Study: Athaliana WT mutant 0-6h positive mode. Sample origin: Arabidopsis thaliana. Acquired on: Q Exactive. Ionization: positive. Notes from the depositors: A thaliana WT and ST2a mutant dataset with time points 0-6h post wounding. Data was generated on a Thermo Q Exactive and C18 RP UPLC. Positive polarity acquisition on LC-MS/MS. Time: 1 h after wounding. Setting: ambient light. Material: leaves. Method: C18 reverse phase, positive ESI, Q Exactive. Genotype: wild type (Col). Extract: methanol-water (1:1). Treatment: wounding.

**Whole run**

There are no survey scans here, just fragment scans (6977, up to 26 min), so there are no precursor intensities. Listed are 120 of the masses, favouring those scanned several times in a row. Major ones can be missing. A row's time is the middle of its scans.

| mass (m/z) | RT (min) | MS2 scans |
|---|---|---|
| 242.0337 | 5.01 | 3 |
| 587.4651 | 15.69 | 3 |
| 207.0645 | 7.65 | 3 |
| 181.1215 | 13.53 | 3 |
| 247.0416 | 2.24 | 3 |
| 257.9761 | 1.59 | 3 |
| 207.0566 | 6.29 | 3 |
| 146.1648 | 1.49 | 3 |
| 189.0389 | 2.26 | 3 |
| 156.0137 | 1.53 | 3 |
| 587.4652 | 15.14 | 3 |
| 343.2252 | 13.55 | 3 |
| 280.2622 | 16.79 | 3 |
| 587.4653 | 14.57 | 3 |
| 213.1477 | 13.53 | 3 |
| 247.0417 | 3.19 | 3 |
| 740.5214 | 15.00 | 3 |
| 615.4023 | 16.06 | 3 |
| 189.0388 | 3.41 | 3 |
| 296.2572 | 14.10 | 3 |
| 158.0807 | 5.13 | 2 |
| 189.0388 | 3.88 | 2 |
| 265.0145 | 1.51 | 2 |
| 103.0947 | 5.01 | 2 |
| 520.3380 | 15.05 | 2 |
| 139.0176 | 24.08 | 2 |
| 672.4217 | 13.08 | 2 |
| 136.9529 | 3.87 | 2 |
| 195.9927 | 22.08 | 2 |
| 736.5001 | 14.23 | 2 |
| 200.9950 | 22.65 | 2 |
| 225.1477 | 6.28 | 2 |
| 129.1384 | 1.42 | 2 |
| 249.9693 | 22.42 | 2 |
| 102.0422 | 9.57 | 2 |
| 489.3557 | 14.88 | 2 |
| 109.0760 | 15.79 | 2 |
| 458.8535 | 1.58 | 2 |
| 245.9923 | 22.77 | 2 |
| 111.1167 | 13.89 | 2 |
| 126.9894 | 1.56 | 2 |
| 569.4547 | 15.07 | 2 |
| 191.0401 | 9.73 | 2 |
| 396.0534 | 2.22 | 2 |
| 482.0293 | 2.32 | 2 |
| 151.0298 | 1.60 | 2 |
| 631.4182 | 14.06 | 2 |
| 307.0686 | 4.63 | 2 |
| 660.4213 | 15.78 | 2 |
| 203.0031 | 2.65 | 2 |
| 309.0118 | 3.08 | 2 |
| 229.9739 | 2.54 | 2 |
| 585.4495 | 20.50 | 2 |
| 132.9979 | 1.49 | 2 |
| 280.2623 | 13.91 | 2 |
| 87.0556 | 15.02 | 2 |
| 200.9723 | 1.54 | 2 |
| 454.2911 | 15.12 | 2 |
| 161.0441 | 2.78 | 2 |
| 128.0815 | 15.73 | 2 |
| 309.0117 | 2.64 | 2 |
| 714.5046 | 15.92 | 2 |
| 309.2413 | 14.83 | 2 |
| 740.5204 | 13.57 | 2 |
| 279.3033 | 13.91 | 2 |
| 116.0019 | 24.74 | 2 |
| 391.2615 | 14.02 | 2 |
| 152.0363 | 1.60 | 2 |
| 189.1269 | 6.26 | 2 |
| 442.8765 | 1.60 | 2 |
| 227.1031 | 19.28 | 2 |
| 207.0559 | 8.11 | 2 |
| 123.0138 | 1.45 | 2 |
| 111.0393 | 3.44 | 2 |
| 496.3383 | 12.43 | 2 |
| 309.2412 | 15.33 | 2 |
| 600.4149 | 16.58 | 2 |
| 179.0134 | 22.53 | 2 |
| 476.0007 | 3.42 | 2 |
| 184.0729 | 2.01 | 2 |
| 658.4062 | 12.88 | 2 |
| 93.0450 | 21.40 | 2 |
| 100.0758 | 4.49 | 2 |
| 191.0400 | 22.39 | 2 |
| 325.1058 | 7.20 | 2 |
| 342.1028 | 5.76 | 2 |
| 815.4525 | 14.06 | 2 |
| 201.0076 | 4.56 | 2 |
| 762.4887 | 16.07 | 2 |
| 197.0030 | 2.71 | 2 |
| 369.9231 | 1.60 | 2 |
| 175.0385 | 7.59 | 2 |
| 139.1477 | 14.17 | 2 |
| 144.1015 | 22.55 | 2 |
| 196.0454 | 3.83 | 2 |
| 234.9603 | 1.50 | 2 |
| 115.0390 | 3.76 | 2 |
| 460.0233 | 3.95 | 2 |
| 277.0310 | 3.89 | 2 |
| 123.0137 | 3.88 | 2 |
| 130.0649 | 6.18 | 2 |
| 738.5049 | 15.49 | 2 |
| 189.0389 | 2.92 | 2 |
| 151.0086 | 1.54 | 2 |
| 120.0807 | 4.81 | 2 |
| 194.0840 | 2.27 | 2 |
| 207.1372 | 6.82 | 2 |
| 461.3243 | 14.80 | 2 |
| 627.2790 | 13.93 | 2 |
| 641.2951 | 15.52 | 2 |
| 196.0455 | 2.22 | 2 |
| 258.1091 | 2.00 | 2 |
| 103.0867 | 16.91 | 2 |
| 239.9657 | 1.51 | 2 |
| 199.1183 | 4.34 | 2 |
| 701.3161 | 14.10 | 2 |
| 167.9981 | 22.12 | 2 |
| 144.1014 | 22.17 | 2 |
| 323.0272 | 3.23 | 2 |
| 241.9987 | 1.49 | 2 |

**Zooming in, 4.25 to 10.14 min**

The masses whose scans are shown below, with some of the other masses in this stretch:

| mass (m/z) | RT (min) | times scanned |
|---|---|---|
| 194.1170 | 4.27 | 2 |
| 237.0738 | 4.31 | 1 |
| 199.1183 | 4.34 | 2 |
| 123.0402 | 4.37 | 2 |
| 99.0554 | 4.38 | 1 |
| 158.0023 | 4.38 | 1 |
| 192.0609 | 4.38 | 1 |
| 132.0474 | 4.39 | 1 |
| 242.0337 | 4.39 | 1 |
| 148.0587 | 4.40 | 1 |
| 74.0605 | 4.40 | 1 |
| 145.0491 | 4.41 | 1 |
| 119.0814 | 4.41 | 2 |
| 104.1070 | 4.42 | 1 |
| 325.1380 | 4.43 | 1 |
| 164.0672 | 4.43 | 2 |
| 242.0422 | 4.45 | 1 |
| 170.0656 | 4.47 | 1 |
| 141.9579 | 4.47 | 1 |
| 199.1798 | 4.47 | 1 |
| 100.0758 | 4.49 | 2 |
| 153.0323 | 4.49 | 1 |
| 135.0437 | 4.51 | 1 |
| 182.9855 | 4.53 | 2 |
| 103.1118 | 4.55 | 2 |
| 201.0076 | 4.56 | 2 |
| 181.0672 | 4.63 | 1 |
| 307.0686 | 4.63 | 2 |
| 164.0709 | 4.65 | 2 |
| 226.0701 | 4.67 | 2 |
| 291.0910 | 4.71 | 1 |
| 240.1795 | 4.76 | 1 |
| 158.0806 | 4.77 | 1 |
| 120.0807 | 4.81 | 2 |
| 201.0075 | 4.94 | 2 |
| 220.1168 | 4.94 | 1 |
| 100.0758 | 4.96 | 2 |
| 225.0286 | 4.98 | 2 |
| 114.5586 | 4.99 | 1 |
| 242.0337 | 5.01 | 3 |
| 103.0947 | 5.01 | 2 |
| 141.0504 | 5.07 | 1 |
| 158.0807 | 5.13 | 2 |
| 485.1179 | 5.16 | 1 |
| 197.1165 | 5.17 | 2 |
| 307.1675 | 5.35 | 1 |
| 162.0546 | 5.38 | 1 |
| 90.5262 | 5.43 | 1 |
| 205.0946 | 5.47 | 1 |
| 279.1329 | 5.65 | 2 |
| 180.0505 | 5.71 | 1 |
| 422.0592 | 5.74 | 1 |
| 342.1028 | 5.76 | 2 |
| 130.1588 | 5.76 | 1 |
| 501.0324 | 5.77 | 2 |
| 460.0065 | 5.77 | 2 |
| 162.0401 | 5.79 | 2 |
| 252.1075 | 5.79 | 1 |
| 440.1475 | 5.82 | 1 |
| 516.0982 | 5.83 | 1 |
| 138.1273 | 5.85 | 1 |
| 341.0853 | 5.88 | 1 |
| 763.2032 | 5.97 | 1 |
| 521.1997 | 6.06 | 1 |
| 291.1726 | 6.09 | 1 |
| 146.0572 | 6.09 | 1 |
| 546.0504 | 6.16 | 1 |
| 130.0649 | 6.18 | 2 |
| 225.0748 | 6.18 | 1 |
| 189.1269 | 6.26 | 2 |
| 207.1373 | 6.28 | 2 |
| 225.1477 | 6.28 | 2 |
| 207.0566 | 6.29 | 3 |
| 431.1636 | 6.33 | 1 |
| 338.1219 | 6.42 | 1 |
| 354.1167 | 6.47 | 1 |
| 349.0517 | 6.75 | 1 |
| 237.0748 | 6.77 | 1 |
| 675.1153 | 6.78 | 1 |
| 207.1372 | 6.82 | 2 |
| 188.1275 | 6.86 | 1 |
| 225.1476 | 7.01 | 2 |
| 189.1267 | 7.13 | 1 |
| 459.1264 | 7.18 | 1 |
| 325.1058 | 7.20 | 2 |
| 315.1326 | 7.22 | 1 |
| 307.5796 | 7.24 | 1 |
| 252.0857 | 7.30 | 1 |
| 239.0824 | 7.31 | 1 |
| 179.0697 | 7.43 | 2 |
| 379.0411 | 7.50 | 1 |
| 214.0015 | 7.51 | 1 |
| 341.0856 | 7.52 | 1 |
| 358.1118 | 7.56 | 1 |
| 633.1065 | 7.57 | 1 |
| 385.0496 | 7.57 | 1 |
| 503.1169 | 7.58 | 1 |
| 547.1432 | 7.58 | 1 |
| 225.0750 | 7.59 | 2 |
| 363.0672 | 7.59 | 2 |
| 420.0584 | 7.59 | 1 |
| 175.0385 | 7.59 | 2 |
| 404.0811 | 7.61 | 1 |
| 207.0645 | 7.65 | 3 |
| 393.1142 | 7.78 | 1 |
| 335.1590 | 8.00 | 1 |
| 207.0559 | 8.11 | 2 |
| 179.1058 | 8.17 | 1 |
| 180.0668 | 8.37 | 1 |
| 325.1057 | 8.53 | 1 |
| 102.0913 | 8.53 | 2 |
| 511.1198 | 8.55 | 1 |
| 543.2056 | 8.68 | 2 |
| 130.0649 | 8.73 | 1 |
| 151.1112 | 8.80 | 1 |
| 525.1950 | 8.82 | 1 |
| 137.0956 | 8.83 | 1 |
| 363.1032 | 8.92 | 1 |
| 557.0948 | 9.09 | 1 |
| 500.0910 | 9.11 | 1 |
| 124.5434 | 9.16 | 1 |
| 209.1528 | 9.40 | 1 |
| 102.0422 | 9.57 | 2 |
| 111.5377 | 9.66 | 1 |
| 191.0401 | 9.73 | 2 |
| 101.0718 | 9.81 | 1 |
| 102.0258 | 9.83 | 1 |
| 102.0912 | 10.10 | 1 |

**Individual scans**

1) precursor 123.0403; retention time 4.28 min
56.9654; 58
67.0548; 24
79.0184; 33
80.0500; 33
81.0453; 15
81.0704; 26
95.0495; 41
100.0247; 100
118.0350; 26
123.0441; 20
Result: Likely magnesium adduct ion: MgC4H7N2O+. This scan alone may not settle the call. (p = 0.90)

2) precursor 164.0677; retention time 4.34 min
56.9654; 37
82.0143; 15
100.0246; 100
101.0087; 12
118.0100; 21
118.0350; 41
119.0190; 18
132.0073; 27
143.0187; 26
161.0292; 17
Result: Best ion formula, uncertain: C7H11NNaO2+. This ion alone may not settle the call. Much of the strong signal is not assigned to this ion.

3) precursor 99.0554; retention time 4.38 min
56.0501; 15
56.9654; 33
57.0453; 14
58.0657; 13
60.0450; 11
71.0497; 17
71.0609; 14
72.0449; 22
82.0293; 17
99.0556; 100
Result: Ion C4H7N2O+, likely [M+H]+ of C4H6N2O; structure open. This scan alone may not settle the call. (p = 0.80).
Peak assignments: 56.0501 = C3H6N+ | 57.0453 = C2H5N2+ | 60.0450 = C2H6NO+ | 71.0609 = C3H7N2+ | 72.0449 = C3H6NO+ | 82.0293 = C4H4NO+ | 99.0556 = precursor

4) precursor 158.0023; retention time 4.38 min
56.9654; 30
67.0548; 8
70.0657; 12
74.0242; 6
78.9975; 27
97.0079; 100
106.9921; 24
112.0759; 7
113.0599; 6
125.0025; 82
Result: No formula scored well. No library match.

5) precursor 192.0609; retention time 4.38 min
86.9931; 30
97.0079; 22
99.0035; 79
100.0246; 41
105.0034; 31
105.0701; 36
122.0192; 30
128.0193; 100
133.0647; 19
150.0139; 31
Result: Precursor loses C3H6 to 150.0139. Small ions: 105.0701 C8H9+. No formula scored well. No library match.

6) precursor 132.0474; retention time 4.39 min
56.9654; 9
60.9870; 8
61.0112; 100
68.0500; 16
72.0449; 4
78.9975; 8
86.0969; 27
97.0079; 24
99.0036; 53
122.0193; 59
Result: Best ion formula, uncertain: C5H10NOS+.

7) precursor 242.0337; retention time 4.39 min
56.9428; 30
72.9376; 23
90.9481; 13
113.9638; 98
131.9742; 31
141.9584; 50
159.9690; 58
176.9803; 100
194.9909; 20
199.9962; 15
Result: Likely inorganic or metal-containing ion. (p = 0.80)

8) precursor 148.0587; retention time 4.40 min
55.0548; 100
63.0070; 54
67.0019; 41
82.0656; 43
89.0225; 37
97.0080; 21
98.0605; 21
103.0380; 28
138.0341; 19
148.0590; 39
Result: Precursor loses CH3NO to 103.0380. No formula scored well. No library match.

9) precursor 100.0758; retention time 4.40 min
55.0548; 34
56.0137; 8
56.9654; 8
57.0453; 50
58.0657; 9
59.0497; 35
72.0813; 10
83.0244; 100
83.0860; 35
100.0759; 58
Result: Best ion formula, uncertain: C5H10NO+.

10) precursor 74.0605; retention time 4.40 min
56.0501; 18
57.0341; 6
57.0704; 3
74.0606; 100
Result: Best ion formula, uncertain: C3H8NO+. (p = 0.89).
Peak assignments: 56.0501 = C3H6N+ | 57.0341 = C3H5O+ | 74.0606 = precursor
Ranked candidates for C3H7NO [M+H]+: 2-aminoprop-2-en-1-ol, C=C(N)CO, p=15% | N-Methylacetamide, CNC(C)=O, p=11% | Propanamide, CCC(N)=O, p=9% | 3-aminoprop-2-en-1-ol, NC=CCO, p=8% | Aminoacetone, CC(=O)CN, p=7% | other, p=50%

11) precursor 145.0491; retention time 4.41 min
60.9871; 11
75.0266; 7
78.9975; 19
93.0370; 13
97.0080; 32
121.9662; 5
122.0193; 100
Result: Ion formula C6H9O4+; adduct and structure open. Much of the strong signal is not assigned to this ion.

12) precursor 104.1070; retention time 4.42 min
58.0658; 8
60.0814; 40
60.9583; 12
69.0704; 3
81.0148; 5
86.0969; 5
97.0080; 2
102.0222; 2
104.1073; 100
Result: [M]+ of C5H14NO, probably Choline, C[N+](C)(C)CCO. (p = 0.89). Likely class: Organonitrogen compounds.
Peak assignments: 58.0658 = C3H8N+ dimethyliminium | 60.0814 = C3H10N+ protonated trimethylamine | 69.0704 = C5H9+ | 86.0969 = C5H12N+ | 104.1073 = precursor
Ranked candidates for C5H14NO [M]+: Choline, C[N+](C)(C)CCO, p=89% | other, p=11%

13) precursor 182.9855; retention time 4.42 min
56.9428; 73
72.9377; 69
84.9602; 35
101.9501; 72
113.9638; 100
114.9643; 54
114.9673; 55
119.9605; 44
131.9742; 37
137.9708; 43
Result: Likely inorganic or metal-containing ion. (p = 0.80)

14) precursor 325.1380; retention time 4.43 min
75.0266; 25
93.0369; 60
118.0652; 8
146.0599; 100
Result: Small ions: 118.0652 C8H8N+. Ranked ion formulas (unconfirmed): C16H25N2OS2+ 0.17. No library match.

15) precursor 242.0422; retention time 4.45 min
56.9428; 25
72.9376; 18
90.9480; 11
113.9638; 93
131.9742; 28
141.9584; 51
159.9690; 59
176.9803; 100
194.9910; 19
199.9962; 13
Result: Likely inorganic or metal-containing ion. (p = 0.80)

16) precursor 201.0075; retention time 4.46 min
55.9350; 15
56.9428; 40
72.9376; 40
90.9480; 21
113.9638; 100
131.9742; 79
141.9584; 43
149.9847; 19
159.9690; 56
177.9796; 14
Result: Likely inorganic or metal-containing ion. (p = 0.80)

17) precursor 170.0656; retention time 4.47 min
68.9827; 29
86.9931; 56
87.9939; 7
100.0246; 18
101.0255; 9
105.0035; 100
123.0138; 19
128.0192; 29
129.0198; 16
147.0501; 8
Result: Likely magnesium adduct ion: MgC6H12NO3+. (p = 0.86)

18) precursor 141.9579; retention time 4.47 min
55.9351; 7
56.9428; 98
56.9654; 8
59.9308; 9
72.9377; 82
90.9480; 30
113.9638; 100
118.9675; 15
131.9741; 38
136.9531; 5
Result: Likely inorganic or metal-containing ion. (p = 0.80)

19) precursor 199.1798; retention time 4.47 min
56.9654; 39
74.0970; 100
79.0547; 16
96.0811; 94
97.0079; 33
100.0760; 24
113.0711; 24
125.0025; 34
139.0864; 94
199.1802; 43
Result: Ion C11H23N2O+, likely [M+H]+ of C11H22N2O; structure open. This scan alone may not settle the call. (p = 0.91).
Peak assignments: 74.0970 = C4H12N+ | 79.0547 = C6H7+ | 96.0811 = C6H10N+ | 100.0760 = C5H10NO+ | 113.0711 = C5H9N2O+ | 199.1802 = precursor
Ranked candidates for C11H22N2O [M+H]+: 3-cyclohexyl-1,1-diethylurea, CCN(CC)C(=O)NC1CCCCC1, p=20% | 3-(cyclopentylmethyl)-1,1-diethylurea, CCN(CC)C(=O)NCC1CCCC1, p=3% | other, p=77%

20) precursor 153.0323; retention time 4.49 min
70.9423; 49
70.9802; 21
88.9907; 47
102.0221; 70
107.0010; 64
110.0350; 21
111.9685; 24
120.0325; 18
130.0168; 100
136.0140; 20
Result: No formula scored well. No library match.

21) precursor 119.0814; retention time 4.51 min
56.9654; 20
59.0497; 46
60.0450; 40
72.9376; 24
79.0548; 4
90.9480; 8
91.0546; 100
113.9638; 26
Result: Best ion formula, uncertain: C4H11N2O2+. Much of the strong signal is not assigned to this ion.

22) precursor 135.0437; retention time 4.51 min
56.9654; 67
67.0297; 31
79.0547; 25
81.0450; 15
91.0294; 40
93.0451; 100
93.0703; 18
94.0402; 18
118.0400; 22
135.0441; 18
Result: Ion formula C8H7O2+; adduct and structure open.

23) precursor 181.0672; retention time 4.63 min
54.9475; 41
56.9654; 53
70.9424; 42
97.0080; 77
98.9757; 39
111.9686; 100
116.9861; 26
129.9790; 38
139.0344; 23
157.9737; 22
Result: No formula scored well. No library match.

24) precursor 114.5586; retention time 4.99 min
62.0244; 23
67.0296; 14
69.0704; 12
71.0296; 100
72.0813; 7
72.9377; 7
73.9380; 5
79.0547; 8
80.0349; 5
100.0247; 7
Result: No formula scored well. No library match.

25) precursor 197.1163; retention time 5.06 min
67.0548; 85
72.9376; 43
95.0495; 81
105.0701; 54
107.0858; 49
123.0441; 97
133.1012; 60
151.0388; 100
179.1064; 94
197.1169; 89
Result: Ion formula C11H17O3+; adduct and structure open. (p = 1.00).
Peak assignments: 67.0548 = C5H7+ | 95.0495 = C6H7O+ | 105.0701 = C8H9+ | 107.0858 = C8H11+ | 123.0441 = C7H7O2+ | 133.1012 = C10H13+ | 179.1064 = C11H15O2+ | 197.1169 = precursor

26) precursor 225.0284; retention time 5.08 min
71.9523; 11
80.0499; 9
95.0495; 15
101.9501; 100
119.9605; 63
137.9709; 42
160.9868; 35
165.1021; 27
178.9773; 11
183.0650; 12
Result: Likely inorganic or metal-containing ion. This scan alone may not settle the call. (p = 0.78)

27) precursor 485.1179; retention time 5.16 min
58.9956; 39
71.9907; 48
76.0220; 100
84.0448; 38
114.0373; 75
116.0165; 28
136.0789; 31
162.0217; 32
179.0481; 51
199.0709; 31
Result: Ion C16H29N4O7S3+, likely [M+H]+ of C16H28N4O7S3; structure open. (p = 0.95). Likely class: Carboxylic acids and derivatives.
Peak assignments: 58.9956 = C2H3S+ | 71.9907 = C2H2NS+ | 76.0220 = C2H6NS+ | 84.0448 = C4H6NO+ | 114.0373 = C5H8NS+ | 116.0165 = C4H6NOS+ | 136.0789 = C5H14NOS+ | 162.0217 = C5H8NO3S+ | 199.0709 = C8H11N2O4+
Ranked candidates for C16H28N4O7S3 [M+H]+: Sulforaphane-glutathione, C[S+]([O-])CCCCN=C(S)SCC(NC(=O)CCC(N)C(=O)O)C(=O)NCC(=O)O, p=58% | other, p=42%

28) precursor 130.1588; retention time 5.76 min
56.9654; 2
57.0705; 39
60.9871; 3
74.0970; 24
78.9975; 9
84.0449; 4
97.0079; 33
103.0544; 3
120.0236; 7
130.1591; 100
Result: Best ion formula, uncertain: C8H20N+. (p = 0.68).
Peak assignments: 57.0705 = C4H9+ | 74.0970 = C4H12N+ | 130.1591 = precursor

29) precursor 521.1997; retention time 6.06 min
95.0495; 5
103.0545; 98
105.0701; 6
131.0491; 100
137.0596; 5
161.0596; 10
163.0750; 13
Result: Ion formula C26H33O11+; adduct and structure open. (p = 1.00).
Peak assignments: 95.0495 = C6H7O+ | 103.0545 = C8H7+ | 105.0701 = C8H9+ | 131.0491 = C9H7O+ | 137.0596 = C8H9O2+ | 161.0596 = C10H9O2+ | 163.0750 = C10H11O2+

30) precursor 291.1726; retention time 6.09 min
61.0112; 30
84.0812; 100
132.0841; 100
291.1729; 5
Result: Ion C13H27N2O3S+, likely [M+H]+ of C13H26N2O3S; structure open. (p = 0.99). Likely class: Carboxylic acids and derivatives.
Peak assignments: 61.0112 = C2H5S+ | 84.0812 = C5H10N+ | 132.0841 = C6H14NS+ | 291.1729 = precursor

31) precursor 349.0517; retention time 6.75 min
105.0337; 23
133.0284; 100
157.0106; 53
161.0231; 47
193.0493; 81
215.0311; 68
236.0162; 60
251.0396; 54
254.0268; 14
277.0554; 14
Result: Tentatively COc1cc(C=CC(=O)OC(CC(=O)O)C(=O)O)cc(O)c1O or a related isomer (C14H14O9, [M+Na]+). (p = 0.51). Likely class: Cinnamic acids and derivatives.
Peak assignments: 105.0337 = C7H5O+ | 133.0284 = C8H5O2+ | 157.0106 = C4H6NaO5+ | 161.0231 = C9H5O3+ | 193.0493 = C10H9O4+ | 215.0311 = C10H8NaO4+ | 236.0162 = C7H8O9+• | 251.0396 = C8H11O9+ | 277.0554 = C10H13O9+
Ranked candidates for C14H14O9 [M+Na]+: COc1cc(C=CC(=O)OC(CC(=O)O)C(=O)O)cc(O)c1O, p=26% | other, p=74%

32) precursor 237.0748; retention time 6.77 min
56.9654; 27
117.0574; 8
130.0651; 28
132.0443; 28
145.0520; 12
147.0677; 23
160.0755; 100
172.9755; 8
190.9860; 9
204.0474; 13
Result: Small ions: 130.0651 C9H8N+. Often a marker: 130.0651 (indole methylene); isomers are possible. No formula scored well. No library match.

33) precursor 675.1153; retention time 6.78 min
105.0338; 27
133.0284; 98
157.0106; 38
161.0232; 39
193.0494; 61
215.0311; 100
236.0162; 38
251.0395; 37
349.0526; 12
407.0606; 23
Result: Elutes with scan 31, and together they fit one molecule, C14H14O9, as [M+Na]+ there and [2M+Na]+ here. The ion is then C28H28NaO18+.
Peak assignments: 105.0338 = C7H5O+ | 133.0284 = C8H5O2+ | 157.0106 = C4H6NaO5+ | 161.0232 = C9H5O3+ | 193.0494 = C10H9O4+ | 215.0311 = C10H8NaO4+ | 236.0162 = C7H8O9+• | 251.0395 = C8H11O9+ | 349.0526 = C14H14NaO9+

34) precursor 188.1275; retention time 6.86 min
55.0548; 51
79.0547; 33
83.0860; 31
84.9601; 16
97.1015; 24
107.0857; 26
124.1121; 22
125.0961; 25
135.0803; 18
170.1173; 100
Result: Ion C9H18NO3+, likely [M+H]+ of C9H17NO3; structure open. (p = 0.93). Likely class: Fatty Acyls.
Peak assignments: 55.0548 = C4H7+ | 79.0547 = C6H7+ | 83.0860 = C6H11+ | 97.1015 = C7H13+ | 107.0857 = C8H11+ | 124.1121 = C8H14N+ | 125.0961 = C8H13O+ | 135.0803 = C9H11O+ | 170.1173 = C9H16NO2+
Ranked candidates for C9H17NO3 [M+H]+: 9-amino-9-oxononanoic acid, NC(=O)CCCCCCCC(=O)O, p=33% | other, p=67%

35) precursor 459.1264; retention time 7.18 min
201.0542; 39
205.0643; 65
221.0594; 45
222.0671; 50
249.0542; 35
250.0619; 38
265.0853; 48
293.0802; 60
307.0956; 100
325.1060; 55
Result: Ion C23H23O10+, likely [M+H]+ of C23H22O10; structure open.

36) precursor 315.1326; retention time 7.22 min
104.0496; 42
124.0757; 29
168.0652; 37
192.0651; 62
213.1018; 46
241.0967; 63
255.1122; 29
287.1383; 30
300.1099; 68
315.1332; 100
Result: Level 4: C17H18N2O4 | [M+H]+.
Peak assignments: 104.0496 = C7H6N+ | 124.0757 = C7H10NO+ | 168.0652 = C8H10NO3+ | 192.0651 = C10H10NO3+ | 213.1018 = C13H13N2O+ | 241.0967 = C14H13N2O2+ | 300.1099 = C16H16N2O4+• | 315.1332 = precursor

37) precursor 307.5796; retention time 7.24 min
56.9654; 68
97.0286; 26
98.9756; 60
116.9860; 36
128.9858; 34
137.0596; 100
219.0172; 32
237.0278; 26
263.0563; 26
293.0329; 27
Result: Small ions: 97.0286 C5H5O2+. No formula scored well. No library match.

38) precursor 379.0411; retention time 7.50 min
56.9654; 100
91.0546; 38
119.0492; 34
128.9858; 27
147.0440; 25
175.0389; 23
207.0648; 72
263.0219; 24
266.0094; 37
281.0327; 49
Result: Ion formula C15H16KO9+; adduct and structure open. This ion alone may not settle the call. Much of the strong signal is not assigned to this ion.

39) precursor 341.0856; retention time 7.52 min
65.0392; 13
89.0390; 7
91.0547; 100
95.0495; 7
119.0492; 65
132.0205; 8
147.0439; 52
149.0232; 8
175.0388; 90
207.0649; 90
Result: C15H16O9, seen as [M+H]+. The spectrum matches Sinapoyl malate, COc1cc(C=CC(=O)OC(CC(=O)O)C(=O)O)cc(OC)c1O (MSI level 2). Class: Phenylpropanoids and polyketides > Cinnamic acids and derivatives.
Peak assignments: 65.0392 = C5H5+ | 89.0390 = C7H5+ | 91.0547 = C7H7+ benzyl/tropylium | 119.0492 = C8H7O+ | 147.0439 = C9H7O2+ coumaroyl acylium | 149.0232 = C8H5O3+ | 175.0388 = C10H7O3+ | 207.0649 = C11H11O4+

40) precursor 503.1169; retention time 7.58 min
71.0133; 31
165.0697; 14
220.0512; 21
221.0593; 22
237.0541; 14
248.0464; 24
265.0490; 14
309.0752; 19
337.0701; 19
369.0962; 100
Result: Ion C24H23O12+, likely [M+H]+ of C24H22O12; structure open. (p = 0.99).
Peak assignments: 71.0133 = C3H3O2+ | 165.0697 = C13H9+ | 221.0593 = C15H9O2+ | 309.0752 = C18H13O5+ | 337.0701 = C19H13O6+ | 369.0962 = C20H17O7+

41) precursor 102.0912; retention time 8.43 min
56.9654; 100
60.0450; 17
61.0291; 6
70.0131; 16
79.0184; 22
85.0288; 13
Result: Best ion formula, uncertain: C5H12NO+. The call may need more than this one scan. Much of the strong signal is not assigned to this ion.

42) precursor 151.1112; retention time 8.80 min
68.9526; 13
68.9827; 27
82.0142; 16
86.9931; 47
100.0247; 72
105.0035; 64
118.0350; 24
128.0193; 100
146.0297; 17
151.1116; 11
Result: Best ion formula, uncertain: C10H15O+. May be an in-source fragment. Much of the strong signal is not assigned to this ion.

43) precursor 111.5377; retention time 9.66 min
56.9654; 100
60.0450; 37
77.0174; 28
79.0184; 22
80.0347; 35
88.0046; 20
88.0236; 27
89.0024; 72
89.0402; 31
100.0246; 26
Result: No formula scored well. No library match.

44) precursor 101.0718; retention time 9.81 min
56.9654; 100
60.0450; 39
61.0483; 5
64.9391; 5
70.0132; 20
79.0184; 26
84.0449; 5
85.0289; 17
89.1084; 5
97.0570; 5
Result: Small ions: 84.0449 C4H6NO+, 60.0450 C2H6NO+. No formula scored well. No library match.

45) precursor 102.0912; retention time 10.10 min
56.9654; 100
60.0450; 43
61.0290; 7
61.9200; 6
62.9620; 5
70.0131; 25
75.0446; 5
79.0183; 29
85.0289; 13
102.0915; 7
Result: Best ion formula, uncertain: C5H12NO+. The call may need more than this one scan. Much of the strong signal is not assigned to this ion.

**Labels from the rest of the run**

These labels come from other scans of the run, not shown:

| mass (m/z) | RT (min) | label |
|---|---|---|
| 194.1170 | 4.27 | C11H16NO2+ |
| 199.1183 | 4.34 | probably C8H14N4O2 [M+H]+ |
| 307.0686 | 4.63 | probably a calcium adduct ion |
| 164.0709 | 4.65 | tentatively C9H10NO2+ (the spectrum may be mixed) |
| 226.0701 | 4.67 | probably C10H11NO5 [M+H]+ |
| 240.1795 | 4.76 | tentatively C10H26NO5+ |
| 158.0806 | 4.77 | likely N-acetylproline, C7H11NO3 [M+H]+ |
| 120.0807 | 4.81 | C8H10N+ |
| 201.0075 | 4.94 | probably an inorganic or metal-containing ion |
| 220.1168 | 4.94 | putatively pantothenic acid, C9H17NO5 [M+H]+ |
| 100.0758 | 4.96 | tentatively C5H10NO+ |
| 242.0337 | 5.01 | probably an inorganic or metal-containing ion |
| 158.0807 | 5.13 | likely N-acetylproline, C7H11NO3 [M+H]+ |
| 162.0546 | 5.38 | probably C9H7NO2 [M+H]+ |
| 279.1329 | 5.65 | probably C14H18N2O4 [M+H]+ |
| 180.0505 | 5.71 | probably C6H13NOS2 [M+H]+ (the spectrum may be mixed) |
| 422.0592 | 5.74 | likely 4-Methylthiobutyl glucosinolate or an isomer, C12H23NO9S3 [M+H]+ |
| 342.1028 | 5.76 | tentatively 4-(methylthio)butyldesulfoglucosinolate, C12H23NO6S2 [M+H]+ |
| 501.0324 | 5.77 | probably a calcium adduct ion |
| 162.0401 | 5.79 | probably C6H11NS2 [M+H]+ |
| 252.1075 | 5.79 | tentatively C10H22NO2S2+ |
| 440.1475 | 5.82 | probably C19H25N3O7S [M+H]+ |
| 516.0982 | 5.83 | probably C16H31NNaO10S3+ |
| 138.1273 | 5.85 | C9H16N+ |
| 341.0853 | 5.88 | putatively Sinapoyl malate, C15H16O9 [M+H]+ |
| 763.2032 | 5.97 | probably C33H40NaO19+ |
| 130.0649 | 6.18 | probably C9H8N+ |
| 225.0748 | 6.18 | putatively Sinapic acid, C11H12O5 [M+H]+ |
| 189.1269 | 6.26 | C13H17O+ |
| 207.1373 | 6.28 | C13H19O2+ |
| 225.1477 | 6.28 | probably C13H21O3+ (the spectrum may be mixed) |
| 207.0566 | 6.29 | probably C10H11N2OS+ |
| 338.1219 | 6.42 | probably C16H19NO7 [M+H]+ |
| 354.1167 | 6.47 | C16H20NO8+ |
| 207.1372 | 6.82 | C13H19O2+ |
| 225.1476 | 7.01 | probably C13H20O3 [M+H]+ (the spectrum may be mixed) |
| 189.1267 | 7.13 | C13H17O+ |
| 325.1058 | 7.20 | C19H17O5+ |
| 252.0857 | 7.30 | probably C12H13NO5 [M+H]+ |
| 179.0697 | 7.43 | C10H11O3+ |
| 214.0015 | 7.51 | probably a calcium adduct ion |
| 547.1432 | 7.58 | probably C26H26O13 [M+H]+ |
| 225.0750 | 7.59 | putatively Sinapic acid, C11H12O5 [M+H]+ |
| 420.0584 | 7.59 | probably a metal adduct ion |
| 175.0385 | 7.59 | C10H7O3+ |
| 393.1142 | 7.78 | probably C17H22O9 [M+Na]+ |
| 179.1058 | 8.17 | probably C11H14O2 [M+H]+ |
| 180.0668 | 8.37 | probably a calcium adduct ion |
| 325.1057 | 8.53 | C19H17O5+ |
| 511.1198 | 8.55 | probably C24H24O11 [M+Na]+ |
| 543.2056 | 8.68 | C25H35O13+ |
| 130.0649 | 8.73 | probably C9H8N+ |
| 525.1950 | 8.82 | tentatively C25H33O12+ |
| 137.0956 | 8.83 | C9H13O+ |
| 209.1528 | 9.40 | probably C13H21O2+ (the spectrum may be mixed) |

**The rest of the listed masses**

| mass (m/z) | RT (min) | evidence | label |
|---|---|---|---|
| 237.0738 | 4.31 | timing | probably [M+K]+ of the molecule that gives 199.1183 (C8H14N4O2) |
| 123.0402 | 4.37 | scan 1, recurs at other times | probably a magnesium adduct ion (perhaps background, or a peak's tail) |
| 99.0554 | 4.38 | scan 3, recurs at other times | probably C4H6N2O [M+H]+ (perhaps background, or a peak's tail) |
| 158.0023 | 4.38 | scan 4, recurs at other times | unknown (perhaps background, or a peak's tail) |
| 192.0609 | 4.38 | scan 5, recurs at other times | unknown (perhaps background, or a peak's tail) |
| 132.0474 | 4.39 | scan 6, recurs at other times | tentatively C5H10NOS+ (perhaps background, or a peak's tail) |
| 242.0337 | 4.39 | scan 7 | probably an inorganic or metal-containing ion |
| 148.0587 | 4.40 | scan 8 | unknown |
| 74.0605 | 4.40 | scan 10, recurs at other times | tentatively C3H8NO+ (perhaps background, or a peak's tail) |
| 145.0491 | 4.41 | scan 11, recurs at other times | probably C6H9O4+ (the spectrum may be mixed) (perhaps background, or a peak's tail) |
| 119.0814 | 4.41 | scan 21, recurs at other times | tentatively C4H11N2O2+ (the spectrum may be mixed) (perhaps background, or a peak's tail) |
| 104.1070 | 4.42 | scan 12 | likely Choline, C5H14NO [M]+ |
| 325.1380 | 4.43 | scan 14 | unknown |
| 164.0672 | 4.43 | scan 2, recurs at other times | tentatively C7H11NNaO2+ (the spectrum may be mixed) (perhaps background, or a peak's tail) |
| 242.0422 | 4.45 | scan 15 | probably an inorganic or metal-containing ion |
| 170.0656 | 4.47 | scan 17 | probably a magnesium adduct ion |
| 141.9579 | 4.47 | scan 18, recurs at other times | probably an inorganic or metal-containing ion (perhaps background, or a peak's tail) |
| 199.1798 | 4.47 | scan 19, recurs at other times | probably C11H22N2O [M+H]+ (perhaps background, or a peak's tail) |
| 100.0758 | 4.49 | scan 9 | tentatively C5H10NO+ |
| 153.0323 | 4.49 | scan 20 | unknown |
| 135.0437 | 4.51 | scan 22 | probably C8H7O2+ |
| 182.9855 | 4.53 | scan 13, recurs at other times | probably an inorganic or metal-containing ion (perhaps background, or a peak's tail) |
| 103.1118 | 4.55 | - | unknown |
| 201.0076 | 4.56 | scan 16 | probably an inorganic or metal-containing ion |
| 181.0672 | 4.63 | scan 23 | unknown |
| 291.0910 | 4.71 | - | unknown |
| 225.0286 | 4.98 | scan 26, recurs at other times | probably an inorganic or metal-containing ion (perhaps background, or a peak's tail) |
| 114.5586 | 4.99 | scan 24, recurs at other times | unknown (perhaps background, or a peak's tail) |
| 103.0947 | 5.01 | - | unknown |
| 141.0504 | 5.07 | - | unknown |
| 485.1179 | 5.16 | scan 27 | probably C16H28N4O7S3 [M+H]+ |
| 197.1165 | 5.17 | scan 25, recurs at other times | C11H17O3+ (perhaps background, or a peak's tail) |
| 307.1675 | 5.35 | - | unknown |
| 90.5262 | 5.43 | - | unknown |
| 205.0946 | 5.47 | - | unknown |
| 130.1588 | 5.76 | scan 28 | tentatively C8H20N+ |
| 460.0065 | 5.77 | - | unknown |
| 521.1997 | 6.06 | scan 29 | C26H33O11+ |
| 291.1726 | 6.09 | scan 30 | probably C13H26N2O3S [M+H]+ |
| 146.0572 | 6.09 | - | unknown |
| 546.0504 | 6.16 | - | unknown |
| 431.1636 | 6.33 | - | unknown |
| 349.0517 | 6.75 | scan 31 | tentatively COc1cc(C=CC(=O)OC(CC(=O)O)C(=O)O)cc(O)c1O or an isomer, C14H14O9 [M+Na]+ |
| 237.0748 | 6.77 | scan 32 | unknown |
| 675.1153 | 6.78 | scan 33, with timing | probably [2M+Na]+ of the molecule that gives 349.0517 (tentatively COc1cc(C=CC(=O)OC(CC(=O)O)C(=O)O)cc(O)c1O or an isomer) |
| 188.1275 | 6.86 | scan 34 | probably C9H17NO3 [M+H]+ |
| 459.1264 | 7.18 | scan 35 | probably C23H22O10 [M+H]+ |
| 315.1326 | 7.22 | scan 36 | probably C17H18N2O4 [M+H]+ |
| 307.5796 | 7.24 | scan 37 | unknown |
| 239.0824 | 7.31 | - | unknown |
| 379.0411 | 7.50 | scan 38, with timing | probably [M+K]+ of the molecule that gives 341.0856 (putatively Sinapoyl malate) |
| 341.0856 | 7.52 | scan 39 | putatively Sinapoyl malate, C15H16O9 [M+H]+ |
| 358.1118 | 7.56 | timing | probably [M+NH4]+ of the molecule that gives 341.0856 (putatively Sinapoyl malate) |
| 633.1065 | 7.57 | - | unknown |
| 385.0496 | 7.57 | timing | probably [M+2Na-H]+ of the molecule that gives 341.0856 (putatively Sinapoyl malate) |
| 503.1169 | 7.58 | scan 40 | probably C24H22O12 [M+H]+ |
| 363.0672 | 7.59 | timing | probably [M+Na]+ of the molecule that gives 341.0856 (putatively Sinapoyl malate) |
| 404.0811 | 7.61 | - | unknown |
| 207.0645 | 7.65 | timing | probably [M+H-H2O]+ of the molecule that gives 225.0750 (putatively Sinapic acid) |
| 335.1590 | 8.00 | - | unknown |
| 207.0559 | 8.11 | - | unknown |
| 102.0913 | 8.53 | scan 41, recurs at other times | tentatively C5H12NO+ (the spectrum may be mixed) (perhaps background, or a peak's tail) |
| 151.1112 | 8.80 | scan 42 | tentatively C10H15O+ (the spectrum may be mixed) |
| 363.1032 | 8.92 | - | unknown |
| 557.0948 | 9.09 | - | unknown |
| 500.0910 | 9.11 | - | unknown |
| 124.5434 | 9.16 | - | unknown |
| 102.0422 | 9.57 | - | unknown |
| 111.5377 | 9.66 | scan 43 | unknown |
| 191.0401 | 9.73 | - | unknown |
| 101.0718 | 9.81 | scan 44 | unknown |
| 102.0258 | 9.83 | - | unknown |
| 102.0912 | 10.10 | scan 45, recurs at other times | tentatively C5H12NO+ (the spectrum may be mixed) (perhaps background, or a peak's tail) |

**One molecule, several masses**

- At 4.34 min, 2 masses probably come from one molecule, C8H14N4O2: 199.1183 [M+H]+ and 237.0738 [M+K]+.
- At 6.75 min, 2 masses probably come from one molecule, tentatively COc1cc(C=CC(=O)OC(CC(=O)O)C(=O)O)cc(O)c1O or an isomer (C14H14O9): 349.0517 [M+Na]+ and 675.1153 [2M+Na]+.
- At 7.52 min, 5 masses probably come from one molecule, putatively Sinapoyl malate (C15H16O9): 341.0856 [M+H]+, 363.0672 [M+Na]+, 358.1118 [M+NH4]+, 379.0411 [M+K]+ and 385.0496 [M+2Na-H]+.
- At 7.59 min, 2 masses probably come from one molecule, putatively Sinapic acid (C11H12O5): 225.0750 [M+H]+ and 207.0645 [M+H-H2O]+.